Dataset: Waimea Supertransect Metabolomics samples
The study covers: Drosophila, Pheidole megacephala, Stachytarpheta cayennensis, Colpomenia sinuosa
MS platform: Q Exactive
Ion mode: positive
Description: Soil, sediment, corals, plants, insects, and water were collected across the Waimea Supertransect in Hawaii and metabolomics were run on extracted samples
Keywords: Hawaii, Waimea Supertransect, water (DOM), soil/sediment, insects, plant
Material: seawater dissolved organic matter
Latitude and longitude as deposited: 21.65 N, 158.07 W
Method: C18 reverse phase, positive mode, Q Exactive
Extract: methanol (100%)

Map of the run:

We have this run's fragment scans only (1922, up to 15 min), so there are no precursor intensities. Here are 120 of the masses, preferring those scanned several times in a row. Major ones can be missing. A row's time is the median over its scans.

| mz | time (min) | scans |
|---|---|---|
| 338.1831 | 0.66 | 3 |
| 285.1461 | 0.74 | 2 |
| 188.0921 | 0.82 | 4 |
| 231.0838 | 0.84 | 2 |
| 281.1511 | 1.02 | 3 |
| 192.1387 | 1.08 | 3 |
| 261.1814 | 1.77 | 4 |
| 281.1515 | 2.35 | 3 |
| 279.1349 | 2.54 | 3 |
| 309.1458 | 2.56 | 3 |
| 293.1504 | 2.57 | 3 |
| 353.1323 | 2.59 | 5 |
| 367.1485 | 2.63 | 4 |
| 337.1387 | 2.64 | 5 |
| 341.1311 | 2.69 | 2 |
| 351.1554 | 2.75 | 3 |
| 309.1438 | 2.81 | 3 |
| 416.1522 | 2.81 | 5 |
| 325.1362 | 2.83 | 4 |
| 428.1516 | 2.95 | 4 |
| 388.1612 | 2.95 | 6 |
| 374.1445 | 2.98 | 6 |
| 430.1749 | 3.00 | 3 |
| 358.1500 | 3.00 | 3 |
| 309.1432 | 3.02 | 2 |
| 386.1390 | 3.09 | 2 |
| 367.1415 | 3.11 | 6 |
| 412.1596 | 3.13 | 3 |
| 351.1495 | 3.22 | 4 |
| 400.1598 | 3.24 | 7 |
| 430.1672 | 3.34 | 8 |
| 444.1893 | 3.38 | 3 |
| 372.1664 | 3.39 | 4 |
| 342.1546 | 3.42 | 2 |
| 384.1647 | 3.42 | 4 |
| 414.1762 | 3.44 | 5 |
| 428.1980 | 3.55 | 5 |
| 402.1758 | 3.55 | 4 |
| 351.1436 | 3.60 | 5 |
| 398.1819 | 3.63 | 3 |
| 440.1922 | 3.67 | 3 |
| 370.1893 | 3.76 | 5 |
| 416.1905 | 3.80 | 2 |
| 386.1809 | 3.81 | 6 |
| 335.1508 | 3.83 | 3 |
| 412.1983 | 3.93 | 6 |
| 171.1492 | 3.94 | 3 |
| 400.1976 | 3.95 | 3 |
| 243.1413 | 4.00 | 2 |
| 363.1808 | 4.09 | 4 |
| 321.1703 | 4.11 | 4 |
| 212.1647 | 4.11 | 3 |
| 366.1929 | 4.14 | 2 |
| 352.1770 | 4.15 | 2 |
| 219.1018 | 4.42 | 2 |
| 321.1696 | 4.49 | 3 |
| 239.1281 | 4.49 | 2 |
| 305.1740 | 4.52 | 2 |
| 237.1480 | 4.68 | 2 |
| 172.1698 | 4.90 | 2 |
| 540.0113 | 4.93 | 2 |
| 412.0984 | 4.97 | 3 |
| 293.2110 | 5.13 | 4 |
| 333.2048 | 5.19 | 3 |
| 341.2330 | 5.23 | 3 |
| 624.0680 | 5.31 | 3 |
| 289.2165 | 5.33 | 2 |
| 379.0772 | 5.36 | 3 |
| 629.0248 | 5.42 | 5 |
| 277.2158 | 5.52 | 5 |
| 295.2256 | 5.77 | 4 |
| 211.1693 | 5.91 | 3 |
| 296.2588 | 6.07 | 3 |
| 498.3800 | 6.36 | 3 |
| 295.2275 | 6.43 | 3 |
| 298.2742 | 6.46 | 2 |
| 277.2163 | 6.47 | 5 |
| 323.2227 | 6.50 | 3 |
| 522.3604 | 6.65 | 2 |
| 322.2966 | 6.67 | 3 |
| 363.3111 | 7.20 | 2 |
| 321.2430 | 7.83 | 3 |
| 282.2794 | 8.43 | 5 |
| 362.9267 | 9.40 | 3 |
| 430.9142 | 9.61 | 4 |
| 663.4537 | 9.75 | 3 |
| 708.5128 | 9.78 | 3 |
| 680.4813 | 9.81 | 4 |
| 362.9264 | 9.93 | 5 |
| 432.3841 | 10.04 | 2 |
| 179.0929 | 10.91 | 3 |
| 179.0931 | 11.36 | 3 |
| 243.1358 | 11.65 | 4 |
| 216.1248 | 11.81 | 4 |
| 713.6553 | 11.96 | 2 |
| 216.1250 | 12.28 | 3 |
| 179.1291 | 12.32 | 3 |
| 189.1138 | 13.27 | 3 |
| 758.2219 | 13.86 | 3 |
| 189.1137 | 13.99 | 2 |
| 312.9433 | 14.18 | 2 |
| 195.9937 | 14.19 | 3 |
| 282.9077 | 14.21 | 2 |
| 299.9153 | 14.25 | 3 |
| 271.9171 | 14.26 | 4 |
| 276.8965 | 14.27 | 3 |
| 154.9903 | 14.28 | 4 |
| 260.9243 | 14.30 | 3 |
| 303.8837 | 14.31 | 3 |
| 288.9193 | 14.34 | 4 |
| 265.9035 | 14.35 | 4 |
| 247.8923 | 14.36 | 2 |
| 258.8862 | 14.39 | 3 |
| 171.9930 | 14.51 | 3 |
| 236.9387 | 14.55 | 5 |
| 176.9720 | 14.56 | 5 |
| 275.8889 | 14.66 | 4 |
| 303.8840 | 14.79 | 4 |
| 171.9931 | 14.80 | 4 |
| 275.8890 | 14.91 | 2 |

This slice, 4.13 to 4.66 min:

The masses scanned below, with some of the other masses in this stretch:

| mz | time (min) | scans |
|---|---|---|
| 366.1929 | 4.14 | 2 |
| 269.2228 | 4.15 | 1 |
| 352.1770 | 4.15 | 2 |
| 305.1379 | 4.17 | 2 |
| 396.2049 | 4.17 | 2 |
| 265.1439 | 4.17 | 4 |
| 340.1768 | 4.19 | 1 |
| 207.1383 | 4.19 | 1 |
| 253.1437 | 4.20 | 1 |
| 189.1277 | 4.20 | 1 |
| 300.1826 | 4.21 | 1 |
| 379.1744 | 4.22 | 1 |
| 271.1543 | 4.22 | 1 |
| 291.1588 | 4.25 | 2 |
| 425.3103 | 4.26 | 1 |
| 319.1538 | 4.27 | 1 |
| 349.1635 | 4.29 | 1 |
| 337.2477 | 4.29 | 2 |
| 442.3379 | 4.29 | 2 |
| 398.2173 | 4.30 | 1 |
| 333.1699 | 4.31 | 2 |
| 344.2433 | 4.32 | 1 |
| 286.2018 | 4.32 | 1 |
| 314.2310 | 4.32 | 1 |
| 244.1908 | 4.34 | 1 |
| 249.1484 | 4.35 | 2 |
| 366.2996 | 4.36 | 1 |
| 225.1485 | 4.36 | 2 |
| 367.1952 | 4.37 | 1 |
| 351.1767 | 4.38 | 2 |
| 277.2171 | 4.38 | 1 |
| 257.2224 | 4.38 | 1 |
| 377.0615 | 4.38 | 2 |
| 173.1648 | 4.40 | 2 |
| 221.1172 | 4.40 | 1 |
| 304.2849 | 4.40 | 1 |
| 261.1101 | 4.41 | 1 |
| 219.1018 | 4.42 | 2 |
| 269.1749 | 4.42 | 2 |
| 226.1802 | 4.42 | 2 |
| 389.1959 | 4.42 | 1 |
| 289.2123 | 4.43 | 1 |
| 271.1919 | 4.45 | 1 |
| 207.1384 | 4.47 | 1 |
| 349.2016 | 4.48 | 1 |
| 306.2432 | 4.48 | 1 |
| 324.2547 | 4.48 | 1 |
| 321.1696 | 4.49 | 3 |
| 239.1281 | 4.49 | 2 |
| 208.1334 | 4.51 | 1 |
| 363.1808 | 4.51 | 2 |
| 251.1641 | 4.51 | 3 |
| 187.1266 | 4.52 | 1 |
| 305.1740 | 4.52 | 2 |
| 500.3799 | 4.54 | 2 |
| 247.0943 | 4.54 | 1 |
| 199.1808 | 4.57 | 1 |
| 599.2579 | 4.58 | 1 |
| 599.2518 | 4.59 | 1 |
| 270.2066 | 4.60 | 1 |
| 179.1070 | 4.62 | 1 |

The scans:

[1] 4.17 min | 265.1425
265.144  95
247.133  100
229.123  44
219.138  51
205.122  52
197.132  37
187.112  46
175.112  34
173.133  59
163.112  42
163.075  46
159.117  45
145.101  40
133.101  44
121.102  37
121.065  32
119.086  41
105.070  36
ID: Ion formula C15H21O4+; adduct and structure open.
Assigned peaks:
105.070 C8H9+
119.086 C9H11+
121.065 C8H9O+
121.102 C9H13+
133.101 C10H13+
145.101 C11H13+
159.117 C12H15+
163.075 C10H11O2+
163.112 C11H15O+
173.133 C13H17+ (C2H4O4 lost)
175.112 C12H15O+ (C3H6O3 lost)
187.112 C13H15O+ (C2H6O3 lost)
205.122 C13H17O2+ (C2H4O2 lost)
219.138 C14H19O2+ (CH2O2 lost)
229.123 C15H17O2+ (2 H2O lost)
247.133 C15H19O3+ (H2O lost)
265.144 C15H21O4+ precursor

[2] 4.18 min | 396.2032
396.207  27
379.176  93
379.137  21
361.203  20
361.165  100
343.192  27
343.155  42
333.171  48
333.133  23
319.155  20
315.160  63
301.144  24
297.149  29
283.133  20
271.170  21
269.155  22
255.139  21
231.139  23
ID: C20H30NO7+; most likely C20H26O7 as [M+NH4]+. No structure assigned.
Assigned peaks:
231.139 C15H19O2+
255.139 C17H19O2+
269.155 C18H21O2+
271.170 C18H23O2+
297.149 C19H21O3+
301.144 C18H21O4+
315.160 C19H23O4+
319.155 C18H23O5+ (C2H7NO2 lost)
333.171 C19H25O5+ (CH5NO2 lost)
343.155 C20H23O5+ (2 H2O + NH3 lost)
361.165 C20H25O6+ (H2O + NH3 lost)
379.176 C20H27O7+ (NH3 lost)
396.207 C20H30NO7+ precursor

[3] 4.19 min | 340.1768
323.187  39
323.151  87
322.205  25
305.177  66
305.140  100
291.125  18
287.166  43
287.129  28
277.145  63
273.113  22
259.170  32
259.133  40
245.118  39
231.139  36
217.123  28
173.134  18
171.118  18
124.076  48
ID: Ion formula C17H26NO6+; adduct and structure open.
Assigned peaks:
171.118 C13H15+
173.134 C13H17+
217.123 C14H17O2+
231.139 C15H19O2+
245.118 C15H17O3+
259.133 C16H19O3+
273.113 C16H17O4+
277.145 C16H21O4+ (CH5NO2 lost)
287.129 C17H19O4+ (2 H2O + NH3 lost)
291.125 C16H19O5+
305.140 C17H21O5+ (H2O + NH3 lost)
323.151 C17H23O6+ (NH3 lost)

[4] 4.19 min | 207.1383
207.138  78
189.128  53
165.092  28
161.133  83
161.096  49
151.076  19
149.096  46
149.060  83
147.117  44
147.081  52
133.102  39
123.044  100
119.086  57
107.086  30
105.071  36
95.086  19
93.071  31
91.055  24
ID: Ion formula C13H19O2+; adduct and structure open.
Assigned peaks:
91.055 C7H7+
93.071 C7H9+
95.086 C7H11+
105.071 C8H9+
107.086 C8H11+
119.086 C9H11+ (C4H8O2 lost)
123.044 C7H7O2+ (C6H12 lost)
133.102 C10H13+ (C3H6O2 lost)
147.081 C10H11O+ (C3H8O lost)
147.117 C11H15+ (C2H4O2 lost)
149.060 C9H9O2+ (C4H10 lost)
149.096 C10H13O+ (C3H6O lost)
151.076 C9H11O2+ (C4H8 lost)
161.096 C11H13O+ (C2H6O lost)
161.133 C12H17+ (CH2O2 lost)
165.092 C10H13O2+ (C3H6 lost)
189.128 C13H17O+ (H2O lost)
207.138 C13H19O2+ precursor

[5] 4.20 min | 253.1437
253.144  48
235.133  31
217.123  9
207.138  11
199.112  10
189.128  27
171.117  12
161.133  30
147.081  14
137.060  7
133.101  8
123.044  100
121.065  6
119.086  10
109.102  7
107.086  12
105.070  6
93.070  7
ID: Ion formula C14H21O4+; adduct and structure open.
Assigned peaks:
93.070 C7H9+
105.070 C8H9+
107.086 C8H11+
109.102 C8H13+
119.086 C9H11+
121.065 C8H9O+
123.044 C7H7O2+
133.101 C10H13+
137.060 C8H9O2+
147.081 C10H11O+
161.133 C12H17+ (C2H4O4 lost)
171.117 C13H15+
189.128 C13H17O+ (CH2O2 + H2O lost)
199.112 C14H15O+ (3 H2O lost)
207.138 C13H19O2+ (CH2O2 lost)
217.123 C14H17O2+ (2 H2O lost)
235.133 C14H19O3+ (H2O lost)
253.144 C14H21O4+ precursor

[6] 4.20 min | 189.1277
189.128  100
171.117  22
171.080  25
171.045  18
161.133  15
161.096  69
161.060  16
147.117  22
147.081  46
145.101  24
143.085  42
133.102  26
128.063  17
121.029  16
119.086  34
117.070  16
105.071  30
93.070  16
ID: Ion formula C13H17O+; adduct and structure open.
Assigned peaks:
93.070 C7H9+ (C6H8O lost)
105.071 C8H9+ (C5H8O lost)
117.070 C9H9+ (C4H8O lost)
119.086 C9H11+ (C4H6O lost)
128.063 C10H8+•
133.102 C10H13+ (C3H4O lost)
143.085 C11H11+ (C2H6O lost)
145.101 C11H13+ (C2H4O lost)
147.081 C10H11O+ (C3H6 lost)
147.117 C11H15+ (C2H2O lost)
161.096 C11H13O+ (C2H4 lost)
161.133 C12H17+ (CO lost)
171.117 C13H15+ (H2O lost)
189.128 C13H17O+ precursor

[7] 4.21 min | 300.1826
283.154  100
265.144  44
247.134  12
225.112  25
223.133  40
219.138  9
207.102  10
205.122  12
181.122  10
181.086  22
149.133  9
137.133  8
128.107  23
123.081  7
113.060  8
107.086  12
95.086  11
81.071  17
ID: Ion formula C15H26NO5+; adduct and structure open.
Assigned peaks:
81.071 C6H9+
95.086 C7H11+
107.086 C8H11+
113.060 C6H9O2+
123.081 C8H11O+
137.133 C10H17+
149.133 C11H17+
181.086 C10H13O3+
181.122 C11H17O2+
205.122 C13H17O2+
207.102 C12H15O3+
219.138 C14H19O2+
223.133 C13H19O3+ (C2H7NO2 lost)
225.112 C12H17O4+ (C3H9NO lost)
247.134 C15H19O3+ (2 H2O + NH3 lost)
265.144 C15H21O4+ (H2O + NH3 lost)
283.154 C15H23O5+ (NH3 lost)

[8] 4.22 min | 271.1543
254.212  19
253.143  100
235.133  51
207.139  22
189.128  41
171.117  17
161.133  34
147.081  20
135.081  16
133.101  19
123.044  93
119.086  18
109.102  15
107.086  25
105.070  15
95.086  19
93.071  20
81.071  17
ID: C14H23O5+; most likely C14H22O5 as [M+H]+. No structure assigned.
Assigned peaks:
81.071 C6H9+
93.071 C7H9+
95.086 C7H11+
105.070 C8H9+
107.086 C8H11+
109.102 C8H13+
119.086 C9H11+
123.044 C7H7O2+
133.101 C10H13+
135.081 C9H11O+
147.081 C10H11O+
161.133 C12H17+
171.117 C13H15+
189.128 C13H17O+
207.139 C13H19O2+ (CH2O2 + H2O lost)
235.133 C14H19O3+ (2 H2O lost)

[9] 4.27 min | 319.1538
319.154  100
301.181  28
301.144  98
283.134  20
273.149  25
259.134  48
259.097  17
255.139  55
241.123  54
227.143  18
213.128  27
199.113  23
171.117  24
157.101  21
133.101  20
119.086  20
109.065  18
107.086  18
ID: Ion formula C18H23O5+; adduct and structure open.
Assigned peaks:
107.086 C8H11+
109.065 C7H9O+
119.086 C9H11+
133.101 C10H13+
157.101 C12H13+
171.117 C13H15+
199.113 C14H15O+
213.128 C15H17O+
227.143 C16H19O+ (C2H4O4 lost)
241.123 C16H17O2+ (C2H6O3 lost)
255.139 C17H19O2+ (CH2O2 + H2O lost)
259.097 C15H15O4+ (C3H8O lost)
259.134 C16H19O3+ (C2H4O2 lost)
273.149 C17H21O3+ (CH2O2 lost)
283.134 C18H19O3+ (2 H2O lost)
301.144 C18H21O4+ (H2O lost)
319.154 C18H23O5+ precursor

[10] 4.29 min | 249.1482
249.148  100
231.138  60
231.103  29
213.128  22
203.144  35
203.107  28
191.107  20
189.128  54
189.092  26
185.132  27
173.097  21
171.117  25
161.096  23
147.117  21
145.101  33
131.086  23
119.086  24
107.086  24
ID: Ion formula C15H21O3+; adduct and structure open. Class: Prenol lipids.
Assigned peaks:
107.086 C8H11+
119.086 C9H11+
131.086 C10H11+
145.101 C11H13+
147.117 C11H15+
161.096 C11H13O+ (C4H8O2 lost)
171.117 C13H15+ (C2H6O3 lost)
173.097 C12H13O+ (C3H8O2 lost)
185.132 C14H17+ (CH2O2 + H2O lost)
189.092 C12H13O2+ (C3H8O lost)
189.128 C13H17O+ (C2H4O2 lost)
191.107 C12H15O2+ (C3H6O lost)
203.107 C13H15O2+ (C2H6O lost)
203.144 C14H19O+ (CH2O2 lost)
213.128 C15H17O+ (2 H2O lost)
231.138 C15H19O2+ (H2O lost)
249.148 C15H21O3+ precursor

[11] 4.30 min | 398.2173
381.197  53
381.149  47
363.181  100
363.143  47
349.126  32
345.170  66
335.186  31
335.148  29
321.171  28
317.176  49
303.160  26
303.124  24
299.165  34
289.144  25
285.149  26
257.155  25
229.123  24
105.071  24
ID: Ion formula C20H32NO7+; adduct and structure open.
Assigned peaks:
105.071 C8H9+
257.155 C17H21O2+
285.149 C18H21O3+
289.144 C17H21O4+
299.165 C19H23O3+
303.124 C17H19O5+
303.160 C18H23O4+
317.176 C19H25O4+
321.171 C18H25O5+ (C2H7NO2 lost)
335.186 C19H27O5+ (CH5NO2 lost)
345.170 C20H25O5+ (2 H2O + NH3 lost)
363.181 C20H27O6+ (H2O + NH3 lost)

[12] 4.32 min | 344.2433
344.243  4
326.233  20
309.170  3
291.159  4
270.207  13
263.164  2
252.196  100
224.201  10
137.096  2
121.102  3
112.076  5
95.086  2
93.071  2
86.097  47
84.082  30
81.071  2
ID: C18H34NO5+; most likely C18H33NO5 as [M+H]+. No structure assigned. Class: Fatty Acyls.
Assigned peaks:
84.082 C5H10N+
86.097 C5H12N+
112.076 C6H10NO+
224.201 C14H26NO+
252.196 C15H26NO2+ (C3H8O3 lost)
270.207 C15H28NO3+ (C3H6O2 lost)
326.233 C18H32NO4+ (H2O lost)
344.243 C18H34NO5+ precursor
Possible structures for C18H33NO5 [M+H]+ (probability):
O=C(CCCCCCCCC(=O)N1CCCCC1)OCC(O)CO (in silico) (15%)
none of these (85%)

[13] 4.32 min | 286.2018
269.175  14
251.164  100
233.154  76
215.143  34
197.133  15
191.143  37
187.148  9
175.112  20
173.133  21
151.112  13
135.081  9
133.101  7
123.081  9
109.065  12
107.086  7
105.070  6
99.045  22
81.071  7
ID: Ion formula C15H28NO4+; adduct and structure open.
Assigned peaks:
81.071 C6H9+
99.045 C5H7O2+
105.070 C8H9+
107.086 C8H11+
109.065 C7H9O+
123.081 C8H11O+
133.101 C10H13+
135.081 C9H11O+
151.112 C10H15O+
173.133 C13H17+
175.112 C12H15O+
187.148 C14H19+
191.143 C13H19O+
197.133 C15H17+
215.143 C15H19O+
233.154 C15H21O2+ (2 H2O + NH3 lost)
251.164 C15H23O3+ (H2O + NH3 lost)
269.175 C15H25O4+ (NH3 lost)

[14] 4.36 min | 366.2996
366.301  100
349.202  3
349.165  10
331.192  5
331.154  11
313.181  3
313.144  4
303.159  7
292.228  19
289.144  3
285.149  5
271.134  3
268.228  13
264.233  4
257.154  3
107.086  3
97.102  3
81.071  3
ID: Ion formula probably C22H40NO3+.

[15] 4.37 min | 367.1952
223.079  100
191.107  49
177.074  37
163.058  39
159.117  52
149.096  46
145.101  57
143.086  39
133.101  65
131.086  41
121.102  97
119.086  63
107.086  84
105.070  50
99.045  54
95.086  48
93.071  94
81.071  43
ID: Ion formula probably C20H31O4S+.
Assigned peaks:
81.071 C6H9+
93.071 C7H9+
95.086 C7H11+
99.045 C5H7O2+
105.070 C8H9+
107.086 C8H11+
119.086 C9H11+
121.102 C9H13+
131.086 C10H11+
133.101 C10H13+
143.086 C11H11+
145.101 C11H13+
149.096 C10H13O+
159.117 C12H15+
163.058 C10H11S+
177.074 C11H13S+
191.107 C12H15O2+
223.079 C12H15O2S+

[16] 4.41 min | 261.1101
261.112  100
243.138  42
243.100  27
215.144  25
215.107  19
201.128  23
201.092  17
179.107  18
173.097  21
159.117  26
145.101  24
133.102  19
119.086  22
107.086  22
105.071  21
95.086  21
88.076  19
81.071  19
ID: C13H18NaO4+; most likely C13H18O4 as [M+Na]+. No structure assigned.
Assigned peaks:
81.071 C6H9+
95.086 C7H11+
105.071 C8H9+
107.086 C8H11+
119.086 C9H11+
133.102 C10H13+
145.101 C11H13+
159.117 C12H15+
173.097 C12H13O+
179.107 C11H15O2+ (C2H3NaO2 lost)
201.092 C13H13O2+
243.100 C13H16NaO3+ (H2O lost)
261.112 C13H18NaO4+ precursor

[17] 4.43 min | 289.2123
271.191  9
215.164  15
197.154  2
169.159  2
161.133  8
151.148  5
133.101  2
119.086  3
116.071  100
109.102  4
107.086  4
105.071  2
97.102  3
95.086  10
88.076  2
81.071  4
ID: Fragments with one fitting formula: 116.071 C5H10NO2+, 95.086 C7H11+. Tentative formulas, best first: C14H29N2O4+, score 0.46.

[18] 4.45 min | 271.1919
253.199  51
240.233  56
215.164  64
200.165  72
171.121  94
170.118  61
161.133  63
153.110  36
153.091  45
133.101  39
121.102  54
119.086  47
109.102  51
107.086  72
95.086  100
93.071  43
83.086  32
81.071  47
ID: Ion formula probably C15H27O4+. Another ion of the same compound would help confirm this.
Assigned peaks:
81.071 C6H9+
83.086 C6H11+
93.071 C7H9+
95.086 C7H11+
107.086 C8H11+
109.102 C8H13+
119.086 C9H11+
121.102 C9H13+
133.101 C10H13+
153.091 C9H13O2+
161.133 C12H17+
215.164 C12H23O3+ (C3H4O lost)

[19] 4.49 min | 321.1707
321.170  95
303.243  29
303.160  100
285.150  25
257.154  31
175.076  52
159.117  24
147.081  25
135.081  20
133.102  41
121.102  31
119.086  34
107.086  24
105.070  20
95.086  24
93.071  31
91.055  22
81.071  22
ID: Ion formula C18H25O5+; adduct and structure open.
Assigned peaks:
81.071 C6H9+
91.055 C7H7+
93.071 C7H9+
95.086 C7H11+
105.070 C8H9+
107.086 C8H11+
119.086 C9H11+
121.102 C9H13+
133.102 C10H13+
135.081 C9H11O+
147.081 C10H11O+
159.117 C12H15+
175.076 C11H11O2+
257.154 C17H21O2+ (CH2O2 + H2O lost)
285.150 C18H21O3+ (2 H2O lost)
303.160 C18H23O4+ (H2O lost)
321.170 C18H25O5+ precursor

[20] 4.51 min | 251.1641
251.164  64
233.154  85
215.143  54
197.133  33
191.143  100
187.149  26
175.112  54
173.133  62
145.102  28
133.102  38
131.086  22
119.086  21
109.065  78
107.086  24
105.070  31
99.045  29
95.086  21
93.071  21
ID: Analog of parthenolide (C=C1C(=O)OC2C1CCC(C)=CCCC1(C)OC21); mass difference +2.0157, +H2. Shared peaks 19, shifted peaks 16. Likely C15H22O3, observed as [M+H]+. The link is tentative.
Assigned peaks:
93.071 C7H9+
95.086 C7H11+
105.070 C8H9+
107.086 C8H11+
109.065 C7H9O+
119.086 C9H11+
131.086 C10H11+
133.102 C10H13+
145.102 C11H13+
173.133 C13H17+ (C2H6O3 lost)
175.112 C12H15O+ (C3H8O2 lost)
187.149 C14H19+ (CH2O2 + H2O lost)
191.143 C13H19O+ (C2H4O2 lost)
197.133 C15H17+ (3 H2O lost)
215.143 C15H19O+ (2 H2O lost)
233.154 C15H21O2+ (H2O lost)
251.164 C15H23O3+ precursor

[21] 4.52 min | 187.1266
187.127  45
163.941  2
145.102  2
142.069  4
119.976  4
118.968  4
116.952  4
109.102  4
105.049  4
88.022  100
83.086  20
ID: Tentatively 3-cyclohexyl-1,1-dimethylthiourea, CN(C)C(=S)NC1CCCCC1 (C9H18N2S, [M+H]+).
Assigned peaks:
83.086 C6H11+
88.022 C3H6NS+ (C6H13N lost)
109.102 C8H13+ (CH6N2S lost)
187.127 C9H19N2S+ precursor
Possible structures for C9H18N2S [M+H]+ (probability):
3-cyclohexyl-1,1-dimethylthiourea, CN(C)C(=S)NC1CCCCC1 (66%)
none of these (34%)

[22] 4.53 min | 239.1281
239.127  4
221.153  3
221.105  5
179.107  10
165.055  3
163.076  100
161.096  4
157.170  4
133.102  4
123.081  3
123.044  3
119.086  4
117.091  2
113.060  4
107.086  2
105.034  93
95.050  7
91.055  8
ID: Appears at about the same time as scan 16, and together they fit one molecule, C13H18O4, as [M+Na]+ there and [M+H]+ here. So this ion is probably C13H19O4+.
Assigned peaks:
91.055 C7H7+
95.050 C6H7O+
105.034 C7H5O+
119.086 C9H11+
163.076 C10H11O2+ (C3H8O2 lost)
179.107 C11H15O2+ (C2H4O2 lost)
239.127 C13H19O4+ precursor

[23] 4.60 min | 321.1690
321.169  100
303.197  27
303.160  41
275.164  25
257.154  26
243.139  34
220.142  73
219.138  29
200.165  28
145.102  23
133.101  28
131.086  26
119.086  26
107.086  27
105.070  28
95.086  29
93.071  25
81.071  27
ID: Precursor loses H2O to 303.160, CH2O2 to 275.164, CH2O2 + H2O to 257.154. Fragments with one fitting formula: 145.102 C11H13+, 133.101 C10H13+, 131.086 C10H11+, 119.086 C9H11+, 107.086 C8H11+, 105.070 C8H9+, 95.086 C7H11+, 93.071 C7H9+, 81.071 C6H9+.

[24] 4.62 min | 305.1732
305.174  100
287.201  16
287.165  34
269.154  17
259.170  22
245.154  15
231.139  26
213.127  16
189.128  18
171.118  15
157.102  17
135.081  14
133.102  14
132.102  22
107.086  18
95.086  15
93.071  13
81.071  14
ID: Precursor loses H2O to 287.165, 2 H2O to 269.154, CH2O2 to 259.170, C2H4O2 to 245.154. Fragments with one fitting formula: 135.081 C9H11O+, 133.102 C10H13+, 132.102 C6H14NO2+, 107.086 C8H11+, 95.086 C7H11+, 93.071 C7H9+, 81.071 C6H9+.

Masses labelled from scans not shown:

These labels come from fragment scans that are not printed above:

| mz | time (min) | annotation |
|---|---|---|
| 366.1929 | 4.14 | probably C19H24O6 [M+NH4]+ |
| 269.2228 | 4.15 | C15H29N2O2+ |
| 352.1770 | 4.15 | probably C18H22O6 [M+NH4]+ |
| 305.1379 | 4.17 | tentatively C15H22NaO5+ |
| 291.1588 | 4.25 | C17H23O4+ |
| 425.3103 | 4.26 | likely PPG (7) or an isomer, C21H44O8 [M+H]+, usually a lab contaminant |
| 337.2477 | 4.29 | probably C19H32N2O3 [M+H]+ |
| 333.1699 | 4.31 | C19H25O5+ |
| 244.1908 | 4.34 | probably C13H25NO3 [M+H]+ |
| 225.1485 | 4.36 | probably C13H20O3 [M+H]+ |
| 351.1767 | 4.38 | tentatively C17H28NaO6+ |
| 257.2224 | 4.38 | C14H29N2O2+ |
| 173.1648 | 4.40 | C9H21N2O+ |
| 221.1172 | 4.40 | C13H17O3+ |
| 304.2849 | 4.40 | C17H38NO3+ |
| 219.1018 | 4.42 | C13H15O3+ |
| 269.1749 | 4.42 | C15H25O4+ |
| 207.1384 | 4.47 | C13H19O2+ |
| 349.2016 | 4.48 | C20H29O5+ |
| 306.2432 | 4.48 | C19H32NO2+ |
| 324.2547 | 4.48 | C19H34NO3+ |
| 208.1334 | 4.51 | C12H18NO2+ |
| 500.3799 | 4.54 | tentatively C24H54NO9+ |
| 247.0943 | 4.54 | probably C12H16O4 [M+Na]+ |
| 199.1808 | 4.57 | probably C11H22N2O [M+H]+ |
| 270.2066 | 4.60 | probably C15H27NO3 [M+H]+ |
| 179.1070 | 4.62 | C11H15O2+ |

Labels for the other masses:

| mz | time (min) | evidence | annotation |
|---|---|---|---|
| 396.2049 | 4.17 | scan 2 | probably C20H26O7 [M+NH4]+ |
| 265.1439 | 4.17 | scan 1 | C15H21O4+ |
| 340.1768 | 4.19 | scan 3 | C17H26NO6+ |
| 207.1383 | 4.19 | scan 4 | C13H19O2+ |
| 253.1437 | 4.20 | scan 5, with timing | probably [M+H-H2O]+ of the molecule that gives 271.1543 (C14H22O5) |
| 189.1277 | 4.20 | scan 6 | C13H17O+ |
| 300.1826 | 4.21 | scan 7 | C15H26NO5+ |
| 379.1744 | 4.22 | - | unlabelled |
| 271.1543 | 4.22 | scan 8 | probably C14H22O5 [M+H]+ |
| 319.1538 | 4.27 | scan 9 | C18H23O5+ |
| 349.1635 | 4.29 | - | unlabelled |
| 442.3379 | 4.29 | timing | probably [M+NH4]+ of the molecule that gives 425.3103 (likely PPG (7) or an isomer), usually a lab contaminant |
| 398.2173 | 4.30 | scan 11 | C20H32NO7+ |
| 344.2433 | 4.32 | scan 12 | probably C18H33NO5 [M+H]+ |
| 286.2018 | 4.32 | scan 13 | C15H28NO4+ |
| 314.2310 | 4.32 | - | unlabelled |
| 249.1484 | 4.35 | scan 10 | C15H21O3+ |
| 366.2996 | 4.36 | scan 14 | tentatively C22H40NO3+ |
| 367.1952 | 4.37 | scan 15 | tentatively C20H31O4S+ |
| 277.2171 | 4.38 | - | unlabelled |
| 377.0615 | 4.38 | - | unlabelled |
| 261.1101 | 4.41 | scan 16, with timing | probably [M+Na]+ of the molecule that gives 239.1281 (C13H18O4) |
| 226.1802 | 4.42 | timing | probably [M+H-H2O]+ of the molecule that gives 244.1908 (C13H25NO3) |
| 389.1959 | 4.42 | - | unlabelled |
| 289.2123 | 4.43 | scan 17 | unlabelled |
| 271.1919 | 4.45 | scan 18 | tentatively C15H27O4+ |
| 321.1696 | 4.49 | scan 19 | C18H25O5+ |
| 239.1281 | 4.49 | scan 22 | probably C13H18O4 [M+H]+ |
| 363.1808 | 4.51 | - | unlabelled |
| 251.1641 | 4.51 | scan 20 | probably C15H22O3 [M+H]+ |
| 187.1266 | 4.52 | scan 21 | tentatively 3-cyclohexyl-1,1-dimethylthiourea, C9H18N2S [M+H]+ |
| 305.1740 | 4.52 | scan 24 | unlabelled |
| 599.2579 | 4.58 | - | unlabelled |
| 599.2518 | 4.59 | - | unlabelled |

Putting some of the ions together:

- At 4.22 min, 2 masses probably come from one molecule, C14H22O5: 271.1543 [M+H]+ and 253.1437 [M+H-H2O]+.
- At 4.26 min, 2 masses probably come from one molecule, likely PPG (7) or an isomer (C21H44O8), usually a lab contaminant: 425.3103 [M+H]+ and 442.3379 [M+NH4]+.
- At 4.34 min, 2 masses probably come from one molecule, C13H25NO3: 244.1908 [M+H]+ and 226.1802 [M+H-H2O]+.
- At 4.49 min, 2 masses probably come from one molecule, C13H18O4: 239.1281 [M+H]+ and 261.1101 [M+Na]+.